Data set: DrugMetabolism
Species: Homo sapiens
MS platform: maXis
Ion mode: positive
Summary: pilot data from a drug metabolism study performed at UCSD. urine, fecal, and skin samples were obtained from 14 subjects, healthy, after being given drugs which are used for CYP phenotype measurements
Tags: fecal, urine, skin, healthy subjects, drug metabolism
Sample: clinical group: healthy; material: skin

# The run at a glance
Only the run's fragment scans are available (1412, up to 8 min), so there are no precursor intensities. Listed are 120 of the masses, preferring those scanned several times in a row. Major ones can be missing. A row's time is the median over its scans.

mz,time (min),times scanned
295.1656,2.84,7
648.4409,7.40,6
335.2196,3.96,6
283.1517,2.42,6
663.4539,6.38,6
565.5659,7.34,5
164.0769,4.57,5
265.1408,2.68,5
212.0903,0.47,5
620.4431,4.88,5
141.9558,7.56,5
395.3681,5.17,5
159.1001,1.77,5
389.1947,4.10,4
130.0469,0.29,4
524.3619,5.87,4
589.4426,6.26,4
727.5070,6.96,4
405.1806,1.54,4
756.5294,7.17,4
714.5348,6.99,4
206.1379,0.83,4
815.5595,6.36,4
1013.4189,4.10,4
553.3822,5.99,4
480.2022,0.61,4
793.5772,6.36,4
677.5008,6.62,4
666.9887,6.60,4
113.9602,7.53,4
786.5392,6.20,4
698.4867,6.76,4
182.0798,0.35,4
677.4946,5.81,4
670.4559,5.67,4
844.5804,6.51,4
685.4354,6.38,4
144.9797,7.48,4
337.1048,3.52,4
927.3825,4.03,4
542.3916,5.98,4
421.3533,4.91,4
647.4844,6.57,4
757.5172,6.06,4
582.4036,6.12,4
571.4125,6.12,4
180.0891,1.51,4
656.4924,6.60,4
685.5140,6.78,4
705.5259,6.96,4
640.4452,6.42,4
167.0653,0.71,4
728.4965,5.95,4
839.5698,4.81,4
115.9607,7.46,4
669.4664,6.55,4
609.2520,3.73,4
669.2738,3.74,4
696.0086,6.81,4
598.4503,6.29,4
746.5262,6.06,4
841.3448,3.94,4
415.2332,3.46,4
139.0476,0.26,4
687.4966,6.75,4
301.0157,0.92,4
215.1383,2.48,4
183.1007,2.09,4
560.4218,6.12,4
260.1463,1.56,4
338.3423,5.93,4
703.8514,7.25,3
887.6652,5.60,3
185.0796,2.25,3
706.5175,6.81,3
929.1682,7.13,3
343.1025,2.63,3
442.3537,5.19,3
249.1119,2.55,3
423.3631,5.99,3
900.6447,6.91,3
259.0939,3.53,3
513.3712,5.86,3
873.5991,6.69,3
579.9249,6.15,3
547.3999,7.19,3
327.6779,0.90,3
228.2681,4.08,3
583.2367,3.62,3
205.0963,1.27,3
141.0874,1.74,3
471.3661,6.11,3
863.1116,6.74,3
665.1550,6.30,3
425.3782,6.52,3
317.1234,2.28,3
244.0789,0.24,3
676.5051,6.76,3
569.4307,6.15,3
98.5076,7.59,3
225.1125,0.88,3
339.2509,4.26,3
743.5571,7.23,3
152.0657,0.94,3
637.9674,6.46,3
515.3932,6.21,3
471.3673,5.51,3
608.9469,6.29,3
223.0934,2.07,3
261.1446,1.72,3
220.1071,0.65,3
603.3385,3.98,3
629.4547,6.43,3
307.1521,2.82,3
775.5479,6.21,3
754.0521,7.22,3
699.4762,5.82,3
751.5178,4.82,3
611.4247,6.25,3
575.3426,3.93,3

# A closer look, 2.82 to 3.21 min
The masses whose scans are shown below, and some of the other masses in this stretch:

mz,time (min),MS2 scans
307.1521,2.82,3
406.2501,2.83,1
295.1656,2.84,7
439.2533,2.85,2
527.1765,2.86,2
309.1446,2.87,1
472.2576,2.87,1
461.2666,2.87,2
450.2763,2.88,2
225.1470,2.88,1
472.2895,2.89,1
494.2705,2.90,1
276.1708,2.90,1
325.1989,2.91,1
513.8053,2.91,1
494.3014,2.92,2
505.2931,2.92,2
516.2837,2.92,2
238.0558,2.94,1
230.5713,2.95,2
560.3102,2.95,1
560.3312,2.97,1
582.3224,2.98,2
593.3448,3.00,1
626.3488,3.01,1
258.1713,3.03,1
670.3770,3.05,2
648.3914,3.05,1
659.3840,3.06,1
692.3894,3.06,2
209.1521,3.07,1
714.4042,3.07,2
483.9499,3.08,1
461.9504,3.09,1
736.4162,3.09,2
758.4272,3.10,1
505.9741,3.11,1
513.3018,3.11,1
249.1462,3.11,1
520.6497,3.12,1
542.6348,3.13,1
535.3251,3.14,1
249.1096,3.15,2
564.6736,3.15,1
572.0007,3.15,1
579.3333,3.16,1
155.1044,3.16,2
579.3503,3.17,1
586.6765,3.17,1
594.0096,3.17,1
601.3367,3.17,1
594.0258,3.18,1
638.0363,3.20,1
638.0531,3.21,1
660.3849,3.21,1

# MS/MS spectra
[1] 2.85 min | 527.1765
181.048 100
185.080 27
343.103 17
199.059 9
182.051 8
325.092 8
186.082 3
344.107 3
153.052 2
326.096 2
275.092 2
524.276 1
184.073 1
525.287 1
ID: Tentatively COc1cc(C(=O)OCC2OC(Oc3cc(OC)c(OC)c(OC)c3)C(O)C(O)C2O)cc(OC)c1O or a related isomer (C24H30O13, [M+H]+). (p = 0.53).
Assigned peaks:
- 343.103 = C15H19O9+
- 325.092 = C15H17O8+
- 199.059 = C9H11O5+
- 185.080 = C9H13O4+
- 181.048 = C9H9O4+
Structure candidates for C24H30O13 [M+H]+, most likely first:
- COc1cc(C(=O)OCC2OC(Oc3cc(OC)c(OC)c(OC)c3)C(O)C(O)C2O)cc(OC)c1O, p=0.12
- COc1cc(OC)c(OC2OC(COC(=O)c3cc(OC)c(O)c(OC)c3)C(O)C(O)C2O)c(OC)c1 (in silico), p=0.04
- other, p=0.84

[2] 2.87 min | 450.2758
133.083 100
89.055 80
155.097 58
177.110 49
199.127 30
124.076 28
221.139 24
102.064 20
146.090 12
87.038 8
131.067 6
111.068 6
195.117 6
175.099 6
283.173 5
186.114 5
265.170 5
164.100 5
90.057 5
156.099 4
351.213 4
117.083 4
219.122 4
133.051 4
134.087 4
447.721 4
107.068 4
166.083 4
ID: Small ions: 124.076 C7H10NO+, 102.064 C3H8N3O+. Formula: undetermined. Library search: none.

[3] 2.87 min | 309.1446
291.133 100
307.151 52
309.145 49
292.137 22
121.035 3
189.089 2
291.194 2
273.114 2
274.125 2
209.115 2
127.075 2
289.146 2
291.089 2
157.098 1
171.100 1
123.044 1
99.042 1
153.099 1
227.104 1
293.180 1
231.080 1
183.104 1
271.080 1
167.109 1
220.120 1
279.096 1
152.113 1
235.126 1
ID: C15H21N2O5+; most likely C15H20N2O5 as [M+H]+. No structure assigned. (p = 0.80).
Assigned peaks:
- 309.145 = C15H21N2O5+ (precursor)
- 291.133 = C15H19N2O4+ (loss of H2O)

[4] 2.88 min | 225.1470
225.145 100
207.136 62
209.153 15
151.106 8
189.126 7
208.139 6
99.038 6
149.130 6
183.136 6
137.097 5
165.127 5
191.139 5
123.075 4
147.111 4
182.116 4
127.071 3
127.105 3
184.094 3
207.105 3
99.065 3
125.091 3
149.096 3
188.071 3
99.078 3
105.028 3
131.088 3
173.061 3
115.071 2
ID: C13H21O3+; most likely C13H20O3 as [M+H]+. No structure assigned. A better scan would help confirm this. (p = 0.89).
Assigned peaks:
- 225.145 = C13H21O3+ (precursor)
- 207.136 = C13H19O2+ (loss of H2O)
- 189.126 = C13H17O+ (loss of 2 H2O)
- 183.136 = C11H19O2+ (loss of C2H2O)
- 165.127 = C11H17O+ (loss of C2H4O2)
- 149.130 = C11H17+ (loss of C2H4O3)
- 149.096 = C10H13O+ (loss of C3H8O2)
- 137.097 = C9H13O+ (loss of C4H8O2)

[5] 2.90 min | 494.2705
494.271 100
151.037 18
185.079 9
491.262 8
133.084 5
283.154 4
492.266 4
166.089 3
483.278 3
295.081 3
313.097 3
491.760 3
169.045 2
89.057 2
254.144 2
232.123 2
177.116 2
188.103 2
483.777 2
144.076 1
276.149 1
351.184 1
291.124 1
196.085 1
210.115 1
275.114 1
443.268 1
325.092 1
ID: Tentative composition C26H40NO8+. This ion alone may not settle the call. (p = 0.50).
Assigned peaks:
- 494.271 = C26H40NO8+ (precursor)
- 325.092 = C15H17O8+
- 295.081 = C14H15O7+
- 291.124 = C16H19O5+
- 283.154 = C15H23O5+
- 185.079 = C9H13O4+
- 151.037 = C8H7O3+
- 133.084 = C6H13O3+

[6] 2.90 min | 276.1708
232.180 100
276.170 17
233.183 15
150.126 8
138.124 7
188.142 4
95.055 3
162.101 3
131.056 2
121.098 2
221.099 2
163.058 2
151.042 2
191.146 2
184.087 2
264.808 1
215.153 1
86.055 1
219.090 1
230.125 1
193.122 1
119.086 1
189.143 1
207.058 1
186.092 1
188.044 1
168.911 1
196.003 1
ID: Composition C15H22N3O2+; not identified further. A better scan would help confirm this. (p = 0.93).
Assigned peaks:
- 276.170 = C15H22N3O2+ (precursor)
- 232.180 = C14H22N3+ (loss of CO2)
- 150.126 = C10H16N+
Structure candidates for C15H21N3O2 [M+H]+, most likely first:
- CCCCCc1cccn1C(Cc1cnc[nH]1)C(=O)O (in silico), p=0.10
- other, p=0.90

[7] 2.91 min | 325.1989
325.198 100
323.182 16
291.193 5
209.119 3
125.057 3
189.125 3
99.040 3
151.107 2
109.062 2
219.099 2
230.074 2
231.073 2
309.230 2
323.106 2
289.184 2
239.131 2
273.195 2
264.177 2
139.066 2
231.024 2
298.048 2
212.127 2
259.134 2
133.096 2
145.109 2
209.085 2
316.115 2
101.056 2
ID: Tentative composition C16H30NaO5+. A better scan would help confirm this.

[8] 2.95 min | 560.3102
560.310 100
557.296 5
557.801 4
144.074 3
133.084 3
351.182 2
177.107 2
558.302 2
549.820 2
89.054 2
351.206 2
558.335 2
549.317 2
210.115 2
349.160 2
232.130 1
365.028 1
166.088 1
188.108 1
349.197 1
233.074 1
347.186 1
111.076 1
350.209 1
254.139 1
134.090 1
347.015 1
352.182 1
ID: Tentative composition C27H46NO11+. A better scan would help confirm this.

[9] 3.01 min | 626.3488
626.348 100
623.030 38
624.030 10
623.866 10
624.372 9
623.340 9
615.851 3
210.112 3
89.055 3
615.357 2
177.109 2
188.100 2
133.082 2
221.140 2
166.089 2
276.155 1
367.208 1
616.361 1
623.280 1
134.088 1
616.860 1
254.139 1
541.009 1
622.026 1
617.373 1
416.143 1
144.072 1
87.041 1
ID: Tentative composition C32H52NO11+. A better scan would help confirm this.

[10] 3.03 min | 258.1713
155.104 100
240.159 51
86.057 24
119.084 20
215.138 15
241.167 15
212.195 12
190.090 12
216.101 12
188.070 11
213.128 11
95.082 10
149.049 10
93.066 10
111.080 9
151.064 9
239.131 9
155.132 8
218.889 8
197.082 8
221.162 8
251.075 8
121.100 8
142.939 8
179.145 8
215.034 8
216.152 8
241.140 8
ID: Tentative composition C13H24NO4+.

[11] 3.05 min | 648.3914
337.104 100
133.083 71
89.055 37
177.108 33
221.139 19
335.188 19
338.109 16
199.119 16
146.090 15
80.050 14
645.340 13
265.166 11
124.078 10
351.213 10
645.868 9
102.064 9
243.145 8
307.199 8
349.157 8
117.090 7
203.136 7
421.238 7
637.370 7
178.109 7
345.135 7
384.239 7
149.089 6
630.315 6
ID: Small ions: 146.090 C5H12N3O2+, 80.050 C5H6N+. Formula: undetermined. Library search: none.

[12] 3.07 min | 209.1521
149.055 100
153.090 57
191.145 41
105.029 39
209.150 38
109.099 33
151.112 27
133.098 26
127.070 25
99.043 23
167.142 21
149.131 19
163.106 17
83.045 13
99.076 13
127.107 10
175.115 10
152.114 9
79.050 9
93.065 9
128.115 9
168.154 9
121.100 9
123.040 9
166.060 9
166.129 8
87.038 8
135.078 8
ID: Composition C13H21O2+; not identified further. A better scan would help confirm this. Some main peaks are unassigned, so the spectrum may be mixed.

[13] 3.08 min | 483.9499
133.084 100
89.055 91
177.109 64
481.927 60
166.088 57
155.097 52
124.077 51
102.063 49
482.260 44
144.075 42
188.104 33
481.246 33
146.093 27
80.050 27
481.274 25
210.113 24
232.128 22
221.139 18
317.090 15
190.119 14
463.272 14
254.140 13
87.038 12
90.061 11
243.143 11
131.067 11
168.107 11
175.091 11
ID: Small ions: 144.075 C5H10N3O2+, 80.050 C5H6N+. Formula: undetermined. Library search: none.

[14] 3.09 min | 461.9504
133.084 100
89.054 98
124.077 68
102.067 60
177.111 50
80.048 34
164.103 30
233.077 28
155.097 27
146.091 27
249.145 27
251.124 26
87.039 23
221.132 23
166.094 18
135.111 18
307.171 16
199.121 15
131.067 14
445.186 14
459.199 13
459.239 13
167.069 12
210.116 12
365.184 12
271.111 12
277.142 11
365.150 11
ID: Small ions: 135.111 C5H15N2O2+. Formula: undetermined. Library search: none.

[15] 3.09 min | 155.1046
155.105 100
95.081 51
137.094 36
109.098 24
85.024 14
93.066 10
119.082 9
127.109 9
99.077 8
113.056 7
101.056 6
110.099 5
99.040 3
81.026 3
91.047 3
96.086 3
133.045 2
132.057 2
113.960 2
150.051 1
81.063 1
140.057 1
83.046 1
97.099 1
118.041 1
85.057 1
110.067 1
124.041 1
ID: Neutral losses: H2O to 137.094, CO to 127.109, C3H6 to 113.056, CH2O2 to 109.098. Ranked ion formulas (unconfirmed): C7H16NaO2+, score 0.15. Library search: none.

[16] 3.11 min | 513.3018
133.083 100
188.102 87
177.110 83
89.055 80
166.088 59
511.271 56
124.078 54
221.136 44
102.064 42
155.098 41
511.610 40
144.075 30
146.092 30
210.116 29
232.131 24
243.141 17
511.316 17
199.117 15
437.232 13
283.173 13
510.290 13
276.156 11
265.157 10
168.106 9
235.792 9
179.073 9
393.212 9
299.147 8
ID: Small ions: 144.075 C5H10N3O2+, 102.064 C3H8N3O+. Formula: undetermined. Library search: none.

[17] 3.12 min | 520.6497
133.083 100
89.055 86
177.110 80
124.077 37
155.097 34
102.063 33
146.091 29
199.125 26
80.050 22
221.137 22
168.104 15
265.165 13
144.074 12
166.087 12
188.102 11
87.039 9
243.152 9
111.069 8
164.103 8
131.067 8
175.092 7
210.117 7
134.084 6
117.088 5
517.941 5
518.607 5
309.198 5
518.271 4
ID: Small ions: 144.074 C5H10N3O2+, 80.050 C5H6N+. Formula: undetermined. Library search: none.

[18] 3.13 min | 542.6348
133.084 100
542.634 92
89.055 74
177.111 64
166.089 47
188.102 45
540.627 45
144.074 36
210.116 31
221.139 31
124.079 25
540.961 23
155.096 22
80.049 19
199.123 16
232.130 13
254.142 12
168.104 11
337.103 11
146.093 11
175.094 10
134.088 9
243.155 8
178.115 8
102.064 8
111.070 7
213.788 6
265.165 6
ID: Small ions: 144.074 C5H10N3O2+, 102.064 C3H8N3O+. Formula: undetermined. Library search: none.

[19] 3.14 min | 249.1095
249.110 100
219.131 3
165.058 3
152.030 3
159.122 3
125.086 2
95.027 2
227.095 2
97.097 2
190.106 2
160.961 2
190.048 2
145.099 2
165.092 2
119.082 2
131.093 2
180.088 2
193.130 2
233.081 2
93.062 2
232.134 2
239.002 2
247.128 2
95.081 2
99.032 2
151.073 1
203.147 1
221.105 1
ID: Tentative composition C12H18NaO4+. This ion alone may not settle the call.

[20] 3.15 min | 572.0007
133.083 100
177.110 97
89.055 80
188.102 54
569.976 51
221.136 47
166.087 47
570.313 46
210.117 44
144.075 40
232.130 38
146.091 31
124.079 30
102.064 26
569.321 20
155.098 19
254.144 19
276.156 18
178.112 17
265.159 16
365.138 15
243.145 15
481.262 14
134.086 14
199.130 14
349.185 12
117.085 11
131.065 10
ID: Small ions: 144.075 C5H10N3O2+. Formula: undetermined. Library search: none.

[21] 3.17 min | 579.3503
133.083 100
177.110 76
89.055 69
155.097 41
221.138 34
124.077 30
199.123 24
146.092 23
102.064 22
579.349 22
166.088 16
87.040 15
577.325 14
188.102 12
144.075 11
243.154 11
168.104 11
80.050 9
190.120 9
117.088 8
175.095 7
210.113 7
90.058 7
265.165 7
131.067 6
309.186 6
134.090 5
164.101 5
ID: Tentative composition C32H51O9+. This ion alone may not settle the call. Some main peaks are unassigned, so the spectrum may be mixed.

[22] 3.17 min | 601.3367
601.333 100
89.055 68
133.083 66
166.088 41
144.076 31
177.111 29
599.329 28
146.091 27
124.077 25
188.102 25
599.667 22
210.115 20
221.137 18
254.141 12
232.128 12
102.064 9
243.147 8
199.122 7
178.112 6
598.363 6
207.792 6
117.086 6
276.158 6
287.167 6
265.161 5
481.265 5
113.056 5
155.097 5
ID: Tentative composition C32H50NaO9+. This ion alone may not settle the call.

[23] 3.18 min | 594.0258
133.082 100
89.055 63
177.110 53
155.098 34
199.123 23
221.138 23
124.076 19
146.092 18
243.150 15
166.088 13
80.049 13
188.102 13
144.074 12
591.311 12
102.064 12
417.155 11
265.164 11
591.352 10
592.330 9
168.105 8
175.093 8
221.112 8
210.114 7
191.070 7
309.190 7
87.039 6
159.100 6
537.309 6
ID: Small ions: 102.064 C3H8N3O+, 80.049 C5H6N+. Formula: undetermined. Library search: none.

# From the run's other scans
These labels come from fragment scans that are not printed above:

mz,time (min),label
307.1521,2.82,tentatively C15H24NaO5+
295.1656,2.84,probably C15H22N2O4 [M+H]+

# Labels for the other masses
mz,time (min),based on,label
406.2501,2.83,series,"likely an ethoxylated polymer, in a series with steps of C2H4O"
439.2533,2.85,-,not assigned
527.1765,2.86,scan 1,"tentatively COc1cc(C(=O)OCC2OC(Oc3cc(OC)c(OC)c(OC)c3)C(O)C(O)C2O)cc(OC)c1O or an isomer, C24H30O13 [M+H]+"
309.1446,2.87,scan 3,probably C15H20N2O5 [M+H]+
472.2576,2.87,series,"likely an ethoxylated polymer, in a series with steps of C2H4O"
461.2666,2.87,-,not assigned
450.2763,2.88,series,"likely an ethoxylated polymer, in a series with steps of C2H4O"
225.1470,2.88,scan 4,probably C13H20O3 [M+H]+
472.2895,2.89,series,"likely an ethoxylated polymer, in a series with steps of C2H4O"
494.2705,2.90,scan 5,tentatively C26H40NO8+
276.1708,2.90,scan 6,probably C15H22N3O2+
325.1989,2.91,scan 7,tentatively C16H30NaO5+
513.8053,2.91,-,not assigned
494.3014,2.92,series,"likely an ethoxylated polymer, in a series with steps of C2H4O"
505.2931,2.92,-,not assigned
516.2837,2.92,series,"likely an ethoxylated polymer, in a series with steps of C2H4O"
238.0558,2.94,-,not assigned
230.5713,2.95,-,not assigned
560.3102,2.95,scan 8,"tentatively C27H46NO11+, in a PEG-type series, so probably a contaminant"
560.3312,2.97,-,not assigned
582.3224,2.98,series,"likely an ethoxylated polymer, in a series with steps of C2H4O"
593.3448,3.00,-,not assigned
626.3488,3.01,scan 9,"tentatively C32H52NO11+, in a PEG-type series, so probably a contaminant"
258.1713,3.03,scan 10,tentatively C13H24NO4+
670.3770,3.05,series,"likely an ethoxylated polymer, in a series with steps of C2H4O"
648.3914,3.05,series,"likely an ethoxylated polymer, in a series with steps of C2H4O"
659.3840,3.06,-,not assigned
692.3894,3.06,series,"likely an ethoxylated polymer, in a series with steps of C2H4O"
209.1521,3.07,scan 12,probably C13H21O2+ (the spectrum may be mixed)
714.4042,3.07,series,"likely an ethoxylated polymer, in a series with steps of C2H4O"
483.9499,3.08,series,"likely an ethoxylated polymer, in a series with steps of C2H4O"
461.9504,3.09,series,"likely an ethoxylated polymer, in a series with steps of C2H4O"
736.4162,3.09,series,"likely an ethoxylated polymer, in a series with steps of C2H4O"
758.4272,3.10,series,"likely an ethoxylated polymer, in a series with steps of C2H4O"
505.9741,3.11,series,"likely an ethoxylated polymer, in a series with steps of C2H4O"
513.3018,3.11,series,"likely an ethoxylated polymer, in a series with steps of C2H4O"
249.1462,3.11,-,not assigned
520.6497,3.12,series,"likely an ethoxylated polymer, in a series with steps of C2H4O"
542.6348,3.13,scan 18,not assigned
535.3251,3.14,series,"likely an ethoxylated polymer, in a series with steps of C2H4O"
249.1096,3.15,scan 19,tentatively C12H18NaO4+
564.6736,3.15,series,"likely an ethoxylated polymer, in a series with steps of C2H4O"
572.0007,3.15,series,"likely an ethoxylated polymer, in a series with steps of C2H4O"
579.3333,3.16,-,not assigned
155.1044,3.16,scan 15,not assigned
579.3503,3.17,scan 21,"tentatively C32H51O9+ (the spectrum may be mixed), in a PEG-type series, so probably a contaminant"
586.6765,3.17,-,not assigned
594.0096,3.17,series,"likely an ethoxylated polymer, in a series with steps of C2H4O"
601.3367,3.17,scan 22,tentatively C32H50NaO9+
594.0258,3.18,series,"likely an ethoxylated polymer, in a series with steps of C2H4O"
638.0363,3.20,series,"likely an ethoxylated polymer, in a series with steps of C2H4O"
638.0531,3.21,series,"likely an ethoxylated polymer, in a series with steps of C2H4O"
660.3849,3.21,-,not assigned